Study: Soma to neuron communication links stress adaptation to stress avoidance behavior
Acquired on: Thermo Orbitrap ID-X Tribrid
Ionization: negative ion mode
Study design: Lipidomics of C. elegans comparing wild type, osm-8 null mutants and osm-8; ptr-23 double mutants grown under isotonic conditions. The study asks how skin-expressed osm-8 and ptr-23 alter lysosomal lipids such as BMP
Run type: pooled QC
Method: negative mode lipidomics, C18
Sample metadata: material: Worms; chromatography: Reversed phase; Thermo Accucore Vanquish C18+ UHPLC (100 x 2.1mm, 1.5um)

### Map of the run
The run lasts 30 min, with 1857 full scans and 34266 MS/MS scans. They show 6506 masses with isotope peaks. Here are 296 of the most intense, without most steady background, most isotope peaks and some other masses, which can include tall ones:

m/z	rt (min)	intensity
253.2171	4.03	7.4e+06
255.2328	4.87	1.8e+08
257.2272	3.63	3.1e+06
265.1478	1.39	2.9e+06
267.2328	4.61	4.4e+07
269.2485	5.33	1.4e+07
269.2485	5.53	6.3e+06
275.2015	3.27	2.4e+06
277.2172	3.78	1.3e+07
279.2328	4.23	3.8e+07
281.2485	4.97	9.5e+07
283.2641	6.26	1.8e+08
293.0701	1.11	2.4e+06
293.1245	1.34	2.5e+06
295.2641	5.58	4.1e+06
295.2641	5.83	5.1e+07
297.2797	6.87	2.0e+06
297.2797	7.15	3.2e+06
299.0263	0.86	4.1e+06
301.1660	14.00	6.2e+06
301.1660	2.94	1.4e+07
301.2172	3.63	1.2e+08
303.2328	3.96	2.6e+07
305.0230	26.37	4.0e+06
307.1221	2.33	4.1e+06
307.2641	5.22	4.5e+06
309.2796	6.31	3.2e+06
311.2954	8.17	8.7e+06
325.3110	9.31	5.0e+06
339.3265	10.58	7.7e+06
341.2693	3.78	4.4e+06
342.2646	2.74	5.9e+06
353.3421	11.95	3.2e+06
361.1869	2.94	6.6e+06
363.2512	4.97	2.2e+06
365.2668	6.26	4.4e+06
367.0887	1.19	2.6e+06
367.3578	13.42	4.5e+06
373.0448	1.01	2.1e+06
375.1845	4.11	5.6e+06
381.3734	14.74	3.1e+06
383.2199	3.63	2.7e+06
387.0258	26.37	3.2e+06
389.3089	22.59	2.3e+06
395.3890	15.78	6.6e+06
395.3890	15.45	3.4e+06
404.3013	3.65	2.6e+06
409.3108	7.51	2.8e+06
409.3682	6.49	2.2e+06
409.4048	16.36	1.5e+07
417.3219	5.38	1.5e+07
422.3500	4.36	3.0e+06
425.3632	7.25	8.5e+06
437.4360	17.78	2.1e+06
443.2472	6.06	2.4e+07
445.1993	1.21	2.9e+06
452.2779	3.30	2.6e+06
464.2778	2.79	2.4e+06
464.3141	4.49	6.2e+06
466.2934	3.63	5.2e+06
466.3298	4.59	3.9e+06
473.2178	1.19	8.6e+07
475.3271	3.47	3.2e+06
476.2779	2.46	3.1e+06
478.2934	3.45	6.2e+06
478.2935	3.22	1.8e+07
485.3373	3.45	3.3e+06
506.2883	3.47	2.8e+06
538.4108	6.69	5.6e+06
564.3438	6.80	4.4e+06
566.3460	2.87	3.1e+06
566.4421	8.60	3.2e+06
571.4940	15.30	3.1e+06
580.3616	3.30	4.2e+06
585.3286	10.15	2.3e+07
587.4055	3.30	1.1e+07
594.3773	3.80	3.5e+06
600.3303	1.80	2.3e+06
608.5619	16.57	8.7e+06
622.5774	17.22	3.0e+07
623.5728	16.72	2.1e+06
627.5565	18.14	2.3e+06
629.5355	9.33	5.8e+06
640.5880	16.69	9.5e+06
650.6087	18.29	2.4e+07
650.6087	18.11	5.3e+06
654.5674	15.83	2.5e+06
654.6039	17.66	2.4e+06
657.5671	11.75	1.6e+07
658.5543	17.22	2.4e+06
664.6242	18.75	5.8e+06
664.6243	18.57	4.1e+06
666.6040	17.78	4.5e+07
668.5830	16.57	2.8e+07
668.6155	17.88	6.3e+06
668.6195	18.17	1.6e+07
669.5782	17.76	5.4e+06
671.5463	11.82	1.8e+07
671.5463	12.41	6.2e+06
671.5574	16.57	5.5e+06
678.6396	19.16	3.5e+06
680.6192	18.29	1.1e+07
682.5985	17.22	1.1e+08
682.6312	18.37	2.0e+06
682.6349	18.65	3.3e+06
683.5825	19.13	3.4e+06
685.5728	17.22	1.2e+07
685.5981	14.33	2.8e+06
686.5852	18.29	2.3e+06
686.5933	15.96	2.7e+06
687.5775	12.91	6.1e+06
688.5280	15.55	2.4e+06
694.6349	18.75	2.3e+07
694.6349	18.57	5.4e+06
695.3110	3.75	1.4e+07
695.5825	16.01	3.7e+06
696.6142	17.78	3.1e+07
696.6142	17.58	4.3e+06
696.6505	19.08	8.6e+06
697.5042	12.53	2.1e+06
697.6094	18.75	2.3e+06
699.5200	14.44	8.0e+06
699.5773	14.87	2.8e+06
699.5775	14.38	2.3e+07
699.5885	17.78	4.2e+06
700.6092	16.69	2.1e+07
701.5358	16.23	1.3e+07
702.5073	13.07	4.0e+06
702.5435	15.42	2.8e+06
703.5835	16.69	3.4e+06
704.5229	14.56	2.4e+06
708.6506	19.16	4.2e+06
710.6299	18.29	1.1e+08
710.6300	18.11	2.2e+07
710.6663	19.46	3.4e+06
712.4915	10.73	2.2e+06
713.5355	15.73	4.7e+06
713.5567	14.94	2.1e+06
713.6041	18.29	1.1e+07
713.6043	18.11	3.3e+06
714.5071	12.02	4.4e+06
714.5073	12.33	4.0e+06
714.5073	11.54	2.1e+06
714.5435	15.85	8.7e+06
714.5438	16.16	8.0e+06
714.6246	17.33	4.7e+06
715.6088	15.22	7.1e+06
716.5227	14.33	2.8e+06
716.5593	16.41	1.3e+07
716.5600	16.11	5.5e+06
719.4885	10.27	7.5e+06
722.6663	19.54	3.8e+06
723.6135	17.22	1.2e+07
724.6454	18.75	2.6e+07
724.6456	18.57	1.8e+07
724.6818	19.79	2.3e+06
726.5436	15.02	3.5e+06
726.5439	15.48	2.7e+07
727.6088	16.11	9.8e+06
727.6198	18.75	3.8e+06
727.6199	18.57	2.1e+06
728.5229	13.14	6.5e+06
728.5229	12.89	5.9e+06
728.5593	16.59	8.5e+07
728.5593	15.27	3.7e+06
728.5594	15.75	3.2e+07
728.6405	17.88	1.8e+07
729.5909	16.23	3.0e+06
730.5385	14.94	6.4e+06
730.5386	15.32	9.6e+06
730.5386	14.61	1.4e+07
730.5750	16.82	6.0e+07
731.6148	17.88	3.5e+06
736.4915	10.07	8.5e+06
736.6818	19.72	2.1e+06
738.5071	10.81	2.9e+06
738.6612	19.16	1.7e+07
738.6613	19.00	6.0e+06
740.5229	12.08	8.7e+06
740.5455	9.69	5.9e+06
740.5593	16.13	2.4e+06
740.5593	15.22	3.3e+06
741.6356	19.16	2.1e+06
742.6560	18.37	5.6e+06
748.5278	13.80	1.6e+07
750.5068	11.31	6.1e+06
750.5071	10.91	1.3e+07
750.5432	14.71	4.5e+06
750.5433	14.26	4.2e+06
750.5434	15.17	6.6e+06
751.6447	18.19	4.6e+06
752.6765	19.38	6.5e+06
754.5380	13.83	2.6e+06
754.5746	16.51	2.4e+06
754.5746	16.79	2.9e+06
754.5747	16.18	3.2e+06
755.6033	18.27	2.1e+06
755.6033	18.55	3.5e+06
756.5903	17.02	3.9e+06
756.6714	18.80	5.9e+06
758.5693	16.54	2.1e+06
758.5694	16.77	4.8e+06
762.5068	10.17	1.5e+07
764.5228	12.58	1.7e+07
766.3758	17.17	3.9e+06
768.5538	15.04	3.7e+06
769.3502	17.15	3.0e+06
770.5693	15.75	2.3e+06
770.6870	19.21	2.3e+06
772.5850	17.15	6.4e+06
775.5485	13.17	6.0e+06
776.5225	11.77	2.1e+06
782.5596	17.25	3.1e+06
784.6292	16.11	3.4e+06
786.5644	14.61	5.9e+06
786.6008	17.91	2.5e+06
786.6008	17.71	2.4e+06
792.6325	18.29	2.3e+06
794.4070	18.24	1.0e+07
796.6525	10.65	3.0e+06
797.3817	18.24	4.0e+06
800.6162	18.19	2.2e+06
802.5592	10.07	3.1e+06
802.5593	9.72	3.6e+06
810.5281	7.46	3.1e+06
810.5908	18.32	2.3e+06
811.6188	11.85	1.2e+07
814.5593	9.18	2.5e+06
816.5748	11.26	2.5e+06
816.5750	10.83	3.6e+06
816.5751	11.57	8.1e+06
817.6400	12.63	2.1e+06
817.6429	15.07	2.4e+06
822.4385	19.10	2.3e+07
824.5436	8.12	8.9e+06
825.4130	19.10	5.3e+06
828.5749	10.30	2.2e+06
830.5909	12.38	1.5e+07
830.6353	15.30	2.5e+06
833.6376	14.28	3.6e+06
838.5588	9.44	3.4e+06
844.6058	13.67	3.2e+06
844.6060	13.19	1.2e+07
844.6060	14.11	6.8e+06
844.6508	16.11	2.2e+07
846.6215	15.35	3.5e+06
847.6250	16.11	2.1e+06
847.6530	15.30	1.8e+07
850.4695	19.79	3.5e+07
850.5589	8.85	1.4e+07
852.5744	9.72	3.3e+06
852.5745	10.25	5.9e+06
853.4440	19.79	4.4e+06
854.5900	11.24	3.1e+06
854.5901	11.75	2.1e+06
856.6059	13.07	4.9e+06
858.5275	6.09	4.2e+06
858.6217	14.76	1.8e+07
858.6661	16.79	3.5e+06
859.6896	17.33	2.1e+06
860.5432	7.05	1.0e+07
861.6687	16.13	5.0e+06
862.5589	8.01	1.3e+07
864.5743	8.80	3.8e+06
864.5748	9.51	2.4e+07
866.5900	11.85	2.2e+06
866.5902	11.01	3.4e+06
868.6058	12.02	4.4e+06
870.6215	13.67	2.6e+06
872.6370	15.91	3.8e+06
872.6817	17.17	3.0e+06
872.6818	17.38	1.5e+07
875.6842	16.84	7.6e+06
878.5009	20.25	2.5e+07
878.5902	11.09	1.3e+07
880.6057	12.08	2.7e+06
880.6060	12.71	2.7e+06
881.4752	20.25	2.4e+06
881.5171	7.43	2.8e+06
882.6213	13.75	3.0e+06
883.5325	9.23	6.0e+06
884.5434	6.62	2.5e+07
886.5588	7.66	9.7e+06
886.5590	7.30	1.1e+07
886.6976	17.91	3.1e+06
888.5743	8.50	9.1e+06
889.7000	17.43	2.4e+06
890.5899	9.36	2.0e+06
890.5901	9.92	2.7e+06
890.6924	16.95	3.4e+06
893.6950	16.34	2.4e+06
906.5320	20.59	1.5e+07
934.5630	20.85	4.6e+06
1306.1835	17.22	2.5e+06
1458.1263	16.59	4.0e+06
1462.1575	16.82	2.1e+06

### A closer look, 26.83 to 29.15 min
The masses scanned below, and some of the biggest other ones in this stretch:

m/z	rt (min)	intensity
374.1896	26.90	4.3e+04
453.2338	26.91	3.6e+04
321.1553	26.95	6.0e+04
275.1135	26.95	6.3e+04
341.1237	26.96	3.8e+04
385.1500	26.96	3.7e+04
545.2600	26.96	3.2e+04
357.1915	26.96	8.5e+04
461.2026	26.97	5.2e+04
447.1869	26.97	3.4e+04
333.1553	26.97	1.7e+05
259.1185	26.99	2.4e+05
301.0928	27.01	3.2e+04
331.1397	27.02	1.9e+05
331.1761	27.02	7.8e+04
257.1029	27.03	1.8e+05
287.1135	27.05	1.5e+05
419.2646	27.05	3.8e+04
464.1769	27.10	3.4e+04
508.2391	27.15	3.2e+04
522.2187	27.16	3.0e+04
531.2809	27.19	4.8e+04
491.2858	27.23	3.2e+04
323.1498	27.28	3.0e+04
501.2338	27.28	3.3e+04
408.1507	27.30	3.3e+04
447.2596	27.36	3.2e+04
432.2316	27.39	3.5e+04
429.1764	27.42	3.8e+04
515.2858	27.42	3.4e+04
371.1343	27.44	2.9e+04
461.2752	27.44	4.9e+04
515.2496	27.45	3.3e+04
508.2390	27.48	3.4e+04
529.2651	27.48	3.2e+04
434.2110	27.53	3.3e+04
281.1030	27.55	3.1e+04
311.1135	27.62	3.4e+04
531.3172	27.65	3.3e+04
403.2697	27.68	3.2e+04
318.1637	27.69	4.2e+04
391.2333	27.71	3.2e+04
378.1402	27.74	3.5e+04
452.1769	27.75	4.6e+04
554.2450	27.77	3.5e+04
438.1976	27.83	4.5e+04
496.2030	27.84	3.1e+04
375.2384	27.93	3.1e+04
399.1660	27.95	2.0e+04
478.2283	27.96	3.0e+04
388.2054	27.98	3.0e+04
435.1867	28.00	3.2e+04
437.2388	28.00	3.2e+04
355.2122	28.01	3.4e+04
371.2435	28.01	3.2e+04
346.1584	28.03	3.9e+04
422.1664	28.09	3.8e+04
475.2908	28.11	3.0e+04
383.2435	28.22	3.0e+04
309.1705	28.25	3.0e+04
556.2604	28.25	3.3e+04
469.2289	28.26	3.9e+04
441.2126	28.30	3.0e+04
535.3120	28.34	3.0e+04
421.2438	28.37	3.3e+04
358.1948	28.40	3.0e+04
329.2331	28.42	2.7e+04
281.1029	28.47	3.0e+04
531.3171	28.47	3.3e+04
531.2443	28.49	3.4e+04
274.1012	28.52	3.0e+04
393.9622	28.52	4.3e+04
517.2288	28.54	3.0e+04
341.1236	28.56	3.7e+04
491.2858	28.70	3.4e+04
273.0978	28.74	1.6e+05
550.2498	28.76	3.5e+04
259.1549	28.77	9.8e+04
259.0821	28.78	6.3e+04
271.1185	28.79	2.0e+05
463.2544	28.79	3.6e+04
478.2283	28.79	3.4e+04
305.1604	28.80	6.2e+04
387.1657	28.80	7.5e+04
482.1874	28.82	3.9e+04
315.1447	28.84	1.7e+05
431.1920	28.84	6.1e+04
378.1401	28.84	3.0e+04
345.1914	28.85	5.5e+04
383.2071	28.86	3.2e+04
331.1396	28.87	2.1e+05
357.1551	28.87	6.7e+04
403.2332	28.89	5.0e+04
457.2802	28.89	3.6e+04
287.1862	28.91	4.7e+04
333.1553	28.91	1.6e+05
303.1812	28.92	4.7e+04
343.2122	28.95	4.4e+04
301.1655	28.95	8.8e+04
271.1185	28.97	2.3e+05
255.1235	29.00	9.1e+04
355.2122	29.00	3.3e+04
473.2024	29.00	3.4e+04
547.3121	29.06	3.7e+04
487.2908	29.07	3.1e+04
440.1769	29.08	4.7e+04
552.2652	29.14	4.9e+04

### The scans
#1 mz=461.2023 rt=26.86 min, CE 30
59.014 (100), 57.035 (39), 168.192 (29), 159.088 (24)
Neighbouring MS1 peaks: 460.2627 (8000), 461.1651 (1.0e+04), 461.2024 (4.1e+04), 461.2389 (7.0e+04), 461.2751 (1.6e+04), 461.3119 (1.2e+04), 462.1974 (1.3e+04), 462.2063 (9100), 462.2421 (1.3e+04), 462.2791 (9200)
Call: Composition C21H33O11-; not identified further.
Peak assignments: 57.035 C3H5O-; 59.014 C2H3O2-

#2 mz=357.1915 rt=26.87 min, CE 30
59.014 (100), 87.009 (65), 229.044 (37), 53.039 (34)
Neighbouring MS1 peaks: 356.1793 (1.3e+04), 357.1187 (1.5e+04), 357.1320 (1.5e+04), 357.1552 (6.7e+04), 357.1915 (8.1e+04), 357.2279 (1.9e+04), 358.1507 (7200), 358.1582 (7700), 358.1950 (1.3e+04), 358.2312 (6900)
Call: Composition C18H29O7-; not identified further.
Peak assignments: 53.039 C4H5-; 59.014 C2H3O2-; 87.009 C3H3O3-

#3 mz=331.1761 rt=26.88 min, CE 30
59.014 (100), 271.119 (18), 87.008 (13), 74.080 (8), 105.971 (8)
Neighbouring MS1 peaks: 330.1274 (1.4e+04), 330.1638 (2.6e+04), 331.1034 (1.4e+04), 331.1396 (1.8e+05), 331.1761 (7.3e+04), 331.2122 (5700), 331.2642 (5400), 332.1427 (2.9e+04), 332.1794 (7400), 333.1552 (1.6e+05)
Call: Composition C16H27O7-; not identified further.
Peak assignments: 59.014 C2H3O2-; 87.008 C3H3O3-; 271.119 C13H19O6- (C3H8O lost)

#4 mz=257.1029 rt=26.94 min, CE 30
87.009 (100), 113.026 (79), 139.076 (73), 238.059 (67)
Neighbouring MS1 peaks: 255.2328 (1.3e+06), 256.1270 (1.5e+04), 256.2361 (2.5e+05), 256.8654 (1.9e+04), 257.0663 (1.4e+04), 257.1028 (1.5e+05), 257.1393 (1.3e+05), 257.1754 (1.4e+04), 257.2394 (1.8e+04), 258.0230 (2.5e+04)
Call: Composition C12H17O6-; not identified further.
Peak assignments: 87.009 C3H3O3- (C9H14O3 lost); 139.076 C8H11O2- (C4H6O4 lost)

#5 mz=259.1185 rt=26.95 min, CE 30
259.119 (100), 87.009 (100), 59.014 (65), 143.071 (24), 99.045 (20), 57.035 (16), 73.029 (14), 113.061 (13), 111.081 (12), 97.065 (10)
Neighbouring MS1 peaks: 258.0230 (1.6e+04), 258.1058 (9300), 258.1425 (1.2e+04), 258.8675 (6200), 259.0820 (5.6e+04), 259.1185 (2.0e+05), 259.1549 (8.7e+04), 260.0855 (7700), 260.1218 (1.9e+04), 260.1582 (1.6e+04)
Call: Composition C12H19O6-; not identified further.
Peak assignments: 57.035 C3H5O-; 59.014 C2H3O2-; 73.029 C3H5O2- (C9H14O4 lost); 87.009 C3H3O3- (C9H16O3 lost); 97.065 C6H9O- (C6H10O5 lost); 99.045 C5H7O2- (C7H12O4 lost); 111.081 C7H11O- (C5H8O5 lost); 113.061 C6H9O2- (C6H10O4 lost); 143.071 C7H11O3- (C5H8O3 lost); 259.119 C12H19O6- precursor

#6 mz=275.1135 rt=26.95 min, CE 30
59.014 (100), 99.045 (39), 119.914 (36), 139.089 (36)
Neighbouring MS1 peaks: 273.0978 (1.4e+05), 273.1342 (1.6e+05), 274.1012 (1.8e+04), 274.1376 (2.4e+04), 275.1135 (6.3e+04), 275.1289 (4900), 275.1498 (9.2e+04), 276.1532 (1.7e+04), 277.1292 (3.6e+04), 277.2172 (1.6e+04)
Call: Composition C12H19O7-; not identified further.
Peak assignments: 59.014 C2H3O2-; 99.045 C5H7O2- (C7H12O5 lost)

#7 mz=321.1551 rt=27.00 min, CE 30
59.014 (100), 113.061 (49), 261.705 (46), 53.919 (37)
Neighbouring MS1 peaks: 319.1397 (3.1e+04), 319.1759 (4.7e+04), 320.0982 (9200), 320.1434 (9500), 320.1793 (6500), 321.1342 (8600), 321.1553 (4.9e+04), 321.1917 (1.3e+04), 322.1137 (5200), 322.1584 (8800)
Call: Composition C14H25O8-; not identified further.
Peak assignments: 59.014 C2H3O2-; 113.061 C6H9O2-

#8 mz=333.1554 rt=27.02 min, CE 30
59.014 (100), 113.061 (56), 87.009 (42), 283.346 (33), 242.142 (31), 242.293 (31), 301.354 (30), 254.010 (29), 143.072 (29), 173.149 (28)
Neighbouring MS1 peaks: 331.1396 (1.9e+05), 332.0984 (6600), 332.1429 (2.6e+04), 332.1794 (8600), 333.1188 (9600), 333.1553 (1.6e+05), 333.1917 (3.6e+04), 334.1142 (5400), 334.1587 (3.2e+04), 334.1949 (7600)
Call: Ion formula probably C15H25O8-. This scan alone may not settle the call.
Peak assignments: 59.014 C2H3O2-; 87.009 C3H3O3-; 113.061 C6H9O2-; 143.072 C7H11O3- (C8H14O5 lost)

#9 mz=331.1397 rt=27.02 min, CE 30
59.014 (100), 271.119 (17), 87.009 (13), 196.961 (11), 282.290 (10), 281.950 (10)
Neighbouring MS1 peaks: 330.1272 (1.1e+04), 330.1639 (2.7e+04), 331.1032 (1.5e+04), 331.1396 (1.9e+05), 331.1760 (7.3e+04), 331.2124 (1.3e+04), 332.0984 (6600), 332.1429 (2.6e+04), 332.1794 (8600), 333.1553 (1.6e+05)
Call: Composition C15H23O8-; not identified further.
Peak assignments: 59.014 C2H3O2-; 87.009 C3H3O3-; 271.119 C13H19O6- (C2H4O2 lost)

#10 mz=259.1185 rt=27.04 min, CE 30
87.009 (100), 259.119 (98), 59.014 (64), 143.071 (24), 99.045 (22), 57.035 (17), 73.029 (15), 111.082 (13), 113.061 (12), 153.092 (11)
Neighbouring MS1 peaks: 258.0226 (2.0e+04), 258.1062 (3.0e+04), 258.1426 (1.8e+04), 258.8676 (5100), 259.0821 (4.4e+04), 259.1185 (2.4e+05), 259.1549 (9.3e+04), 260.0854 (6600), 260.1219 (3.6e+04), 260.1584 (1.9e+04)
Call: Composition C12H19O6-; not identified further.
Peak assignments: 57.035 C3H5O-; 59.014 C2H3O2-; 73.029 C3H5O2- (C9H14O4 lost); 87.009 C3H3O3- (C9H16O3 lost); 99.045 C5H7O2- (C7H12O4 lost); 111.082 C7H11O- (C5H8O5 lost); 113.061 C6H9O2- (C6H10O4 lost); 143.071 C7H11O3- (C5H8O3 lost); 153.092 C9H13O2- (C3H6O4 lost); 259.119 C12H19O6- precursor

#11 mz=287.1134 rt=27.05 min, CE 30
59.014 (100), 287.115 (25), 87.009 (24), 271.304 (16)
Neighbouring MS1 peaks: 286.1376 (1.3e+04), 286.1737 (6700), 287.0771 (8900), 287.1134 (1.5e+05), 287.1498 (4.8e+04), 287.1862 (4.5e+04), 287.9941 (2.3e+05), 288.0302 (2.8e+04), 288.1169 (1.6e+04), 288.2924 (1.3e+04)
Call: Composition C13H19O7-; not identified further.
Peak assignments: 59.014 C2H3O2-; 87.009 C3H3O3-; 287.115 C13H19O7- precursor

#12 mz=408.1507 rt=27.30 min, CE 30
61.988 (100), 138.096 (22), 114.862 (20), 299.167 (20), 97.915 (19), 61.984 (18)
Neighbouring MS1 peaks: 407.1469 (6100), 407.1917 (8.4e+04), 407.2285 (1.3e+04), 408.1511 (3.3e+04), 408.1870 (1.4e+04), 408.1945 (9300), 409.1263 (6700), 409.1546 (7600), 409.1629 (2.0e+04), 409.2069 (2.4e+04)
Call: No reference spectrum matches. Tentative formulas, best first: C16H26NO11-, score 0.30.

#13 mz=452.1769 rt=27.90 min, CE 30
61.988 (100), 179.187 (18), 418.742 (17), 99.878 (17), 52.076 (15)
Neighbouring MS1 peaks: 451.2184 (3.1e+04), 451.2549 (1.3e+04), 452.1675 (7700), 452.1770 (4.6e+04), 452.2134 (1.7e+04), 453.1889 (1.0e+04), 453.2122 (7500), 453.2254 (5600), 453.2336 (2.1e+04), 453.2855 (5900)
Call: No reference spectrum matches. Tentative formulas, best first: C18H30NO12-, score 0.17.

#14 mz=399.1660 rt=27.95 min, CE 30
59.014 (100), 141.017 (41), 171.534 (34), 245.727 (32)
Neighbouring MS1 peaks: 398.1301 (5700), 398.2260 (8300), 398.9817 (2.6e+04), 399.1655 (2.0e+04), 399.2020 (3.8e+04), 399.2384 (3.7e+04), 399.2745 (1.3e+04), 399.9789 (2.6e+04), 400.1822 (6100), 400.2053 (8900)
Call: Ion formula probably C19H27O9-. Another ion of the same compound would help confirm this. Some main peaks are unassigned, so the spectrum may be mixed. The spectrum may be mixed.

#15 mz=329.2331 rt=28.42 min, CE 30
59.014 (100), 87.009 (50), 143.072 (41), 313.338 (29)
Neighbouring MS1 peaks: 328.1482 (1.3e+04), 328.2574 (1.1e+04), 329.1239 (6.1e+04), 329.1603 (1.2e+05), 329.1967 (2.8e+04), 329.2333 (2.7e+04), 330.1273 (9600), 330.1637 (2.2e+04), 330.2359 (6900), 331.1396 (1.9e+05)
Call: Ion formula probably C18H33O5-. The spectrum may be mixed.
Peak assignments: 59.014 C2H3O2-; 87.009 C3H3O3-; 143.072 C7H11O3- (C11H22O2 lost)

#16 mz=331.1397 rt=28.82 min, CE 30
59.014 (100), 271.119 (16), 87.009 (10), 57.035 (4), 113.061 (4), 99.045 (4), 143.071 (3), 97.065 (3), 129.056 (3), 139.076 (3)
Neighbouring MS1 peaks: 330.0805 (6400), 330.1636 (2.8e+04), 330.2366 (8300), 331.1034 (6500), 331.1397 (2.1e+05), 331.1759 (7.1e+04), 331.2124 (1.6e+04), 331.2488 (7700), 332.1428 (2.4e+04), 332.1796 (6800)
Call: Composition C15H23O8-; not identified further.
Peak assignments: 57.035 C3H5O-; 59.014 C2H3O2-; 87.009 C3H3O3-; 113.061 C6H9O2-; 271.119 C13H19O6- (C2H4O2 lost)

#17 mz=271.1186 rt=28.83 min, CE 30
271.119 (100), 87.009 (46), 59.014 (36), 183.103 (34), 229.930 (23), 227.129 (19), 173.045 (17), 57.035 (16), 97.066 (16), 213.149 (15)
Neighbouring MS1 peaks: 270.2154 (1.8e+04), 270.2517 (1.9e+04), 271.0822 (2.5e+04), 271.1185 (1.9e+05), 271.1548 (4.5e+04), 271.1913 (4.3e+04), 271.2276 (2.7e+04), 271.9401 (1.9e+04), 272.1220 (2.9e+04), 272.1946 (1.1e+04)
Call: Composition C13H19O6-; not identified further.
Peak assignments: 57.035 C3H5O-; 59.014 C2H3O2-; 87.009 C3H3O3- (C10H16O3 lost); 97.066 C6H9O- (C7H10O5 lost); 173.045 C7H9O5- (C6H10O lost); 183.103 C10H15O3- (C3H4O3 lost); 227.129 C12H19O4- (CO2 lost); 271.119 C13H19O6- precursor

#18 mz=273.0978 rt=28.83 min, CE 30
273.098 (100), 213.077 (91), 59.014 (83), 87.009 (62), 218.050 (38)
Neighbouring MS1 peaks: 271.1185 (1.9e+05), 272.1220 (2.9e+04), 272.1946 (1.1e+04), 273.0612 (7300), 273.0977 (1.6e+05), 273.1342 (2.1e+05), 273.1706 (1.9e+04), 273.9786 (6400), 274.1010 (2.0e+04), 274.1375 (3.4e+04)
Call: Composition C12H17O7-; not identified further.
Peak assignments: 59.014 C2H3O2-; 87.009 C3H3O3- (C9H14O4 lost); 213.077 C10H13O5- (C2H4O2 lost); 273.098 C12H17O7- precursor

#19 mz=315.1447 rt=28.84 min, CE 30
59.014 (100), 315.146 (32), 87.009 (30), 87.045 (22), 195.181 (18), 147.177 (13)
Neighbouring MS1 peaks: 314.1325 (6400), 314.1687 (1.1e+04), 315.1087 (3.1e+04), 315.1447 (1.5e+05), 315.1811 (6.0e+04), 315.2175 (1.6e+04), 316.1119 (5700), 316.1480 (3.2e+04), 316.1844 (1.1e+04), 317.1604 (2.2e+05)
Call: Composition C15H23O7-; not identified further.
Peak assignments: 59.014 C2H3O2-; 87.009 C3H3O3-; 87.045 C4H7O2-; 315.146 C15H23O7- precursor

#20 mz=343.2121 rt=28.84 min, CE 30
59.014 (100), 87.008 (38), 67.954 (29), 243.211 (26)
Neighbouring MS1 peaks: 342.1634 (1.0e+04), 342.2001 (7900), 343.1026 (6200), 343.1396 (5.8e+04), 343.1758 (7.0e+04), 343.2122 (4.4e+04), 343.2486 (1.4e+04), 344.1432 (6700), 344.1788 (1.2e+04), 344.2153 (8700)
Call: Composition C18H31O6-; not identified further.
Peak assignments: 59.014 C2H3O2-; 87.008 C3H3O3-

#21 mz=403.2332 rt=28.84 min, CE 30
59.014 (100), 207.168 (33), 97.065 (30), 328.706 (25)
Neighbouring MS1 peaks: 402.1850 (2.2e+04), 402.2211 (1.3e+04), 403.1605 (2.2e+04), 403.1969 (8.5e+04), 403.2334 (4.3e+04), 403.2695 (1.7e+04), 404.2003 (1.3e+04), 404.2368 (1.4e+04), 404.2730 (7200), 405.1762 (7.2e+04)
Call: Composition C20H35O8-; not identified further.
Peak assignments: 59.014 C2H3O2-; 97.065 C6H9O-

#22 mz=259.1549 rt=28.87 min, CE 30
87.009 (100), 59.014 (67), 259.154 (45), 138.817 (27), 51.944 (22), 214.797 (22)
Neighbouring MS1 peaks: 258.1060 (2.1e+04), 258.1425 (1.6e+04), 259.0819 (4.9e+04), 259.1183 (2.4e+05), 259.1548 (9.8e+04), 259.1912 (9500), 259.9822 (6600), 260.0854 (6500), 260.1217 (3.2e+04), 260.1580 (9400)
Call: Composition C13H23O5-; not identified further.
Peak assignments: 59.014 C2H3O2-; 87.009 C3H3O3- (C10H20O2 lost); 259.154 C13H23O5- precursor

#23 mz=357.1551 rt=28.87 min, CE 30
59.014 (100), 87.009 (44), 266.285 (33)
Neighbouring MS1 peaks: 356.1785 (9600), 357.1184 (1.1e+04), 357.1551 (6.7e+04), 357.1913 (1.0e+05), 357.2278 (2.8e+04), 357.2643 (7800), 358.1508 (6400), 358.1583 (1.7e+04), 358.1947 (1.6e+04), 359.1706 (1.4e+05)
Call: Composition C17H25O8-; not identified further.
Peak assignments: 59.014 C2H3O2-; 87.009 C3H3O3-

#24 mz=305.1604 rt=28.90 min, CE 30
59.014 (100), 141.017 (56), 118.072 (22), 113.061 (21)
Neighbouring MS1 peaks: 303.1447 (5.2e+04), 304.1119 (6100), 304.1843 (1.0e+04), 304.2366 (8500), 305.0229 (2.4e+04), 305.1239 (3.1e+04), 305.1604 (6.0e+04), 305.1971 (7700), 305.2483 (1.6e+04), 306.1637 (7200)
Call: Composition C14H25O7-; not identified further. Another ion of the same compound would help confirm this.
Peak assignments: 59.014 C2H3O2-; 113.061 C6H9O2- (C8H16O5 lost)

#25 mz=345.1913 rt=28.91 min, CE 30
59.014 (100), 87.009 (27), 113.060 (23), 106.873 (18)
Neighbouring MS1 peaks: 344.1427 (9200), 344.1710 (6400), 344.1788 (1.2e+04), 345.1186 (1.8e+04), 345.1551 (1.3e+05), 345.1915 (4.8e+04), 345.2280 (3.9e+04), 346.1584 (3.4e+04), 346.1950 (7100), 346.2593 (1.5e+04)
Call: Composition C17H29O7-; not identified further.
Peak assignments: 59.014 C2H3O2-; 87.009 C3H3O3-; 113.060 C6H9O2-

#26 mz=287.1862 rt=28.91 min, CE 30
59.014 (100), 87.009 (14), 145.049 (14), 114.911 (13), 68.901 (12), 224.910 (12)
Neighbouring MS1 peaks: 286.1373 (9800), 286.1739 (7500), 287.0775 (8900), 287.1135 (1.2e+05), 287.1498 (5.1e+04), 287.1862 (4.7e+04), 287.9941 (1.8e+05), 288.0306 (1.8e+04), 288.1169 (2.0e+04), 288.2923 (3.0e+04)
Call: Composition C15H27O5-; not identified further.
Peak assignments: 59.014 C2H3O2-; 87.009 C3H3O3-

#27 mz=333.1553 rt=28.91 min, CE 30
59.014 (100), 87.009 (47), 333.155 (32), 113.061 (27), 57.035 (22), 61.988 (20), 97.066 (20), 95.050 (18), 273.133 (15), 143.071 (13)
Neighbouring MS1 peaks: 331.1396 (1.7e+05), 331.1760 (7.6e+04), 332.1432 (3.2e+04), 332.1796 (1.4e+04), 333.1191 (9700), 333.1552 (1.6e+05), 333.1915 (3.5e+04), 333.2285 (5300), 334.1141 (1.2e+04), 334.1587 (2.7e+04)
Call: Composition C15H25O8-; not identified further.
Peak assignments: 57.035 C3H5O-; 59.014 C2H3O2-; 87.009 C3H3O3-; 95.050 C6H7O-; 97.066 C6H9O-; 113.061 C6H9O2-; 143.071 C7H11O3- (C8H14O5 lost); 273.133 C13H21O6- (C2H4O2 lost); 333.155 C15H25O8- precursor

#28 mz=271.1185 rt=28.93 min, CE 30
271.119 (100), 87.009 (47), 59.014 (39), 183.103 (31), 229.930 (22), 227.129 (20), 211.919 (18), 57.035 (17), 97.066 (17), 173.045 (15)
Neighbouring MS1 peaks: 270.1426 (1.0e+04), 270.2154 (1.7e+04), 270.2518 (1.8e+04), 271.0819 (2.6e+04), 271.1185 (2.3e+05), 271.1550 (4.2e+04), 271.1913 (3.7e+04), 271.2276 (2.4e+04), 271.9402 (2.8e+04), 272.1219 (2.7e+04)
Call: Composition C13H19O6-; not identified further.
Peak assignments: 57.035 C3H5O-; 59.014 C2H3O2-; 87.009 C3H3O3- (C10H16O3 lost); 97.066 C6H9O- (C7H10O5 lost); 173.045 C7H9O5- (C6H10O lost); 183.103 C10H15O3- (C3H4O3 lost); 227.129 C12H19O4- (CO2 lost); 271.119 C13H19O6- precursor

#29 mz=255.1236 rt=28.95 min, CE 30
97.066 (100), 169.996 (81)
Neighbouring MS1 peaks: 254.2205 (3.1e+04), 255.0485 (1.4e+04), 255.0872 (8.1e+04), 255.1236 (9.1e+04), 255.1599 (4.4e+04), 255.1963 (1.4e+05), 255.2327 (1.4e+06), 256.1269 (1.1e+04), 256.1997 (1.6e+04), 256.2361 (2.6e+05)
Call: Composition C13H19O5-; not identified further. Another ion of the same compound would help confirm this.
Peak assignments: 97.066 C6H9O- (C7H10O4 lost)

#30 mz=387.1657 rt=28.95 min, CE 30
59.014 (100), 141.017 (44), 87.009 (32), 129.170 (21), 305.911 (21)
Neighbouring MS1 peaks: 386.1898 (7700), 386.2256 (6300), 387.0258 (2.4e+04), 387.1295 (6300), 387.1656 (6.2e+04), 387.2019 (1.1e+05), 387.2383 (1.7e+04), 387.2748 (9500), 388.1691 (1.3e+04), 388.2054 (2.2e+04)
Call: Composition C18H27O9-; not identified further.
Peak assignments: 59.014 C2H3O2-; 87.009 C3H3O3-

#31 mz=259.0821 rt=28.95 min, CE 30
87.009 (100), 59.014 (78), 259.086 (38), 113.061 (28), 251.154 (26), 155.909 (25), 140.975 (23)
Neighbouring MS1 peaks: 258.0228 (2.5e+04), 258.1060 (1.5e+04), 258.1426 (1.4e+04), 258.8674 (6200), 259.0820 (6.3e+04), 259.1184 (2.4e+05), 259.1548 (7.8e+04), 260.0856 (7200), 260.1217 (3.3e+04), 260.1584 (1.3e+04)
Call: Composition C11H15O7-; not identified further.
Peak assignments: 59.014 C2H3O2-; 87.009 C3H3O3- (C8H12O4 lost); 113.061 C6H9O2- (C5H6O5 lost)

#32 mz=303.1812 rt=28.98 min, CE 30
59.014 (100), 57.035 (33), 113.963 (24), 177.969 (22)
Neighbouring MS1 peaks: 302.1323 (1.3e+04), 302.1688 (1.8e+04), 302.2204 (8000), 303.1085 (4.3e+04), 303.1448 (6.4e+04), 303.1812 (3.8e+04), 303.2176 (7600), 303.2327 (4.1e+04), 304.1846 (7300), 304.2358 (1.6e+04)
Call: Composition C15H27O6-; not identified further.
Peak assignments: 57.035 C3H5O-; 59.014 C2H3O2-

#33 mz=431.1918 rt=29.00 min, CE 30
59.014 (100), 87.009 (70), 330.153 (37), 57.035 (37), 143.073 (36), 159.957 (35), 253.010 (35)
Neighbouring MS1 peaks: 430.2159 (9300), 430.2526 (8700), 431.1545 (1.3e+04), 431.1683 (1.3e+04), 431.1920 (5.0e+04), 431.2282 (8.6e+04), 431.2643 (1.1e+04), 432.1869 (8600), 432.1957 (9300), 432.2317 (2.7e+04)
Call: Composition C20H31O10-; not identified further.
Peak assignments: 57.035 C3H5O-; 59.014 C2H3O2-; 87.009 C3H3O3-

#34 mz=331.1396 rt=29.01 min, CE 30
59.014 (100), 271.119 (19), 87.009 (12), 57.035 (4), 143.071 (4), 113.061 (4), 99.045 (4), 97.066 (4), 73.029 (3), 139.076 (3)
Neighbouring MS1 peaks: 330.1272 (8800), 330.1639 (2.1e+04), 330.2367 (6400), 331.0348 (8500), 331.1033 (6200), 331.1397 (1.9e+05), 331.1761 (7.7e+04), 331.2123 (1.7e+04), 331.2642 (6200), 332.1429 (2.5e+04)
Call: Composition C15H23O8-; not identified further.
Peak assignments: 57.035 C3H5O-; 59.014 C2H3O2-; 87.009 C3H3O3-; 143.071 C7H11O3- (C8H12O5 lost); 271.119 C13H19O6- (C2H4O2 lost)

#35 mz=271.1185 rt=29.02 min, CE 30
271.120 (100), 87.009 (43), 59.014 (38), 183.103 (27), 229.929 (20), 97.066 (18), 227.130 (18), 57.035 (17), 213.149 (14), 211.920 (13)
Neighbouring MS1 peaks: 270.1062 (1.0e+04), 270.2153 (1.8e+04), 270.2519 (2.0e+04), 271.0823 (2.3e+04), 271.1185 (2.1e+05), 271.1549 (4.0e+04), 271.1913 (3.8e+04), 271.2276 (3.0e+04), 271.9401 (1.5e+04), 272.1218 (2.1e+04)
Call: Composition C13H19O6-; not identified further.
Peak assignments: 57.035 C3H5O-; 59.014 C2H3O2-; 87.009 C3H3O3- (C10H16O3 lost); 97.066 C6H9O- (C7H10O5 lost); 183.103 C10H15O3- (C3H4O3 lost); 227.130 C12H19O4- (CO2 lost); 271.120 C13H19O6- precursor

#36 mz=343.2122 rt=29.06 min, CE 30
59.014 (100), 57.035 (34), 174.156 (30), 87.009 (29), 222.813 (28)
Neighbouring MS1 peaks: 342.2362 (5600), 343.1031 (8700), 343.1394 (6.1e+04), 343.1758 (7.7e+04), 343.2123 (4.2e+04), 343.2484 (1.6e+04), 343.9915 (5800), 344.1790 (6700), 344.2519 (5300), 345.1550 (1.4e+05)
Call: Composition C18H31O6-; not identified further.
Peak assignments: 57.035 C3H5O-; 59.014 C2H3O2-; 87.009 C3H3O3-

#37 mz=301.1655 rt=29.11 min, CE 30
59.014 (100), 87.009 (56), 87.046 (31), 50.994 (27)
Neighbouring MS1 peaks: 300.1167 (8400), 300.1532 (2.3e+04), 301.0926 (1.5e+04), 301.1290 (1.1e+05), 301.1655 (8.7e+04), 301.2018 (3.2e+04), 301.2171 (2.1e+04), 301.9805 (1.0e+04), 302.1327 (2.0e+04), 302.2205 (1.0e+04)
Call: Composition C15H25O6-; not identified further.
Peak assignments: 59.014 C2H3O2-; 87.009 C3H3O3-; 87.046 C4H7O2-

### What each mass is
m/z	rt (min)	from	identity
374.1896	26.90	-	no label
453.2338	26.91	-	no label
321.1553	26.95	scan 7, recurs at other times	C14H25O8- (perhaps background, or a peak's tail)
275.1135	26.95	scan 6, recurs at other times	C12H19O7- (perhaps background, or a peak's tail)
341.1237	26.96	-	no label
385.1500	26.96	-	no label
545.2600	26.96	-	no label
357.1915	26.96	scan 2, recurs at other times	C18H29O7- (perhaps background, or a peak's tail)
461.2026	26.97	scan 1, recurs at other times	C21H33O11- (perhaps background, or a peak's tail)
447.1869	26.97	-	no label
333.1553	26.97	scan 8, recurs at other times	tentatively C15H25O8- (perhaps background, or a peak's tail)
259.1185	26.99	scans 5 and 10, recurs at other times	C12H19O6- (perhaps background, or a peak's tail)
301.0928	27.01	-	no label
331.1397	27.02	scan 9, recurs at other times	C15H23O8- (perhaps background, or a peak's tail)
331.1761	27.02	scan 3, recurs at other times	C16H27O7- (perhaps background, or a peak's tail)
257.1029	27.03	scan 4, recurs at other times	C12H17O6- (perhaps background, or a peak's tail)
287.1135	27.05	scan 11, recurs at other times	C13H19O7- (perhaps background, or a peak's tail)
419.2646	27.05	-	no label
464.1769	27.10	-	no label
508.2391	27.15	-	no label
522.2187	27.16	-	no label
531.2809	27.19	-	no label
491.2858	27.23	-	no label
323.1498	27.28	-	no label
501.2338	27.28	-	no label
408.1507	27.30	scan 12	no label
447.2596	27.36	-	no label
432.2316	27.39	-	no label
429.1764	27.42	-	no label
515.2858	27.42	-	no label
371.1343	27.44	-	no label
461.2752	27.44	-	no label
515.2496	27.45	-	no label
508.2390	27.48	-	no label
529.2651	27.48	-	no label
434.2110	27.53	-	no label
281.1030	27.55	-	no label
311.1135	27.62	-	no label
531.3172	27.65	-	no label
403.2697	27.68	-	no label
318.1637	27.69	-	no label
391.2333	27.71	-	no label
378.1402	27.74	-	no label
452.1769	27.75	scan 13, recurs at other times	no label (perhaps background, or a peak's tail)
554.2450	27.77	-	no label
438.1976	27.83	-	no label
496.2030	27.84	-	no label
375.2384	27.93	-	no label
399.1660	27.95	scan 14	tentatively C19H27O9- (the spectrum may be mixed)
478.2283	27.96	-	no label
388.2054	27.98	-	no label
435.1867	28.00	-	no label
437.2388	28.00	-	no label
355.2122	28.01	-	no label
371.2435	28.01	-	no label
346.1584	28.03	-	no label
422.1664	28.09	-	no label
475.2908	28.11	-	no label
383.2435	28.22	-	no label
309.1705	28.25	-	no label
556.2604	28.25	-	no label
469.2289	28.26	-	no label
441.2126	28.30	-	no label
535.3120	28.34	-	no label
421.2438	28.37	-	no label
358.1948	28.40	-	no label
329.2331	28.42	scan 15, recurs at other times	tentatively C18H33O5- (the spectrum may be mixed) (perhaps background, or a peak's tail)
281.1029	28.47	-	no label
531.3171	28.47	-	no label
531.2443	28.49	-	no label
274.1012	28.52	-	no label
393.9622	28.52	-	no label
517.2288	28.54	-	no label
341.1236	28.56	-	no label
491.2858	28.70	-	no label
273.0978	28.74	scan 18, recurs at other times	C12H17O7- (perhaps background, or a peak's tail)
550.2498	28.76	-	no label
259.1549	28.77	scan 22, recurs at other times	C13H23O5- (perhaps background, or a peak's tail)
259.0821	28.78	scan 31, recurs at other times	C11H15O7- (perhaps background, or a peak's tail)
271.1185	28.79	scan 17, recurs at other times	C13H19O6- (perhaps background, or a peak's tail)
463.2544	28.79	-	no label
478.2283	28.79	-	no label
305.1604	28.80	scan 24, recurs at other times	probably C14H25O7- (perhaps background, or a peak's tail)
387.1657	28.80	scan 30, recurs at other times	C18H27O9- (perhaps background, or a peak's tail)
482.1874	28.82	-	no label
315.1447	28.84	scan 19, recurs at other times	C15H23O7- (perhaps background, or a peak's tail)
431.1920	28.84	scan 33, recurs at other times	C20H31O10- (perhaps background, or a peak's tail)
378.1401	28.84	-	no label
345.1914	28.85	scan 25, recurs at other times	C17H29O7- (perhaps background, or a peak's tail)
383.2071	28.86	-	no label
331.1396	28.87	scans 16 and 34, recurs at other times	C15H23O8- (perhaps background, or a peak's tail)
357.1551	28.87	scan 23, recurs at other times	C17H25O8- (perhaps background, or a peak's tail)
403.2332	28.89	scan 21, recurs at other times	C20H35O8- (perhaps background, or a peak's tail)
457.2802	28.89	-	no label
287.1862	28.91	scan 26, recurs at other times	C15H27O5- (perhaps background, or a peak's tail)
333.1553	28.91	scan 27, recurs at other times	C15H25O8- (perhaps background, or a peak's tail)
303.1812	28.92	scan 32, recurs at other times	C15H27O6- (perhaps background, or a peak's tail)
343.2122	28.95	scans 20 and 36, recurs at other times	C18H31O6- (perhaps background, or a peak's tail)
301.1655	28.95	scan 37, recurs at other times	C15H25O6- (perhaps background, or a peak's tail)
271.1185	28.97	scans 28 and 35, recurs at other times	C13H19O6- (perhaps background, or a peak's tail)
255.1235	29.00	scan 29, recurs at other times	probably C13H19O5- (perhaps background, or a peak's tail)
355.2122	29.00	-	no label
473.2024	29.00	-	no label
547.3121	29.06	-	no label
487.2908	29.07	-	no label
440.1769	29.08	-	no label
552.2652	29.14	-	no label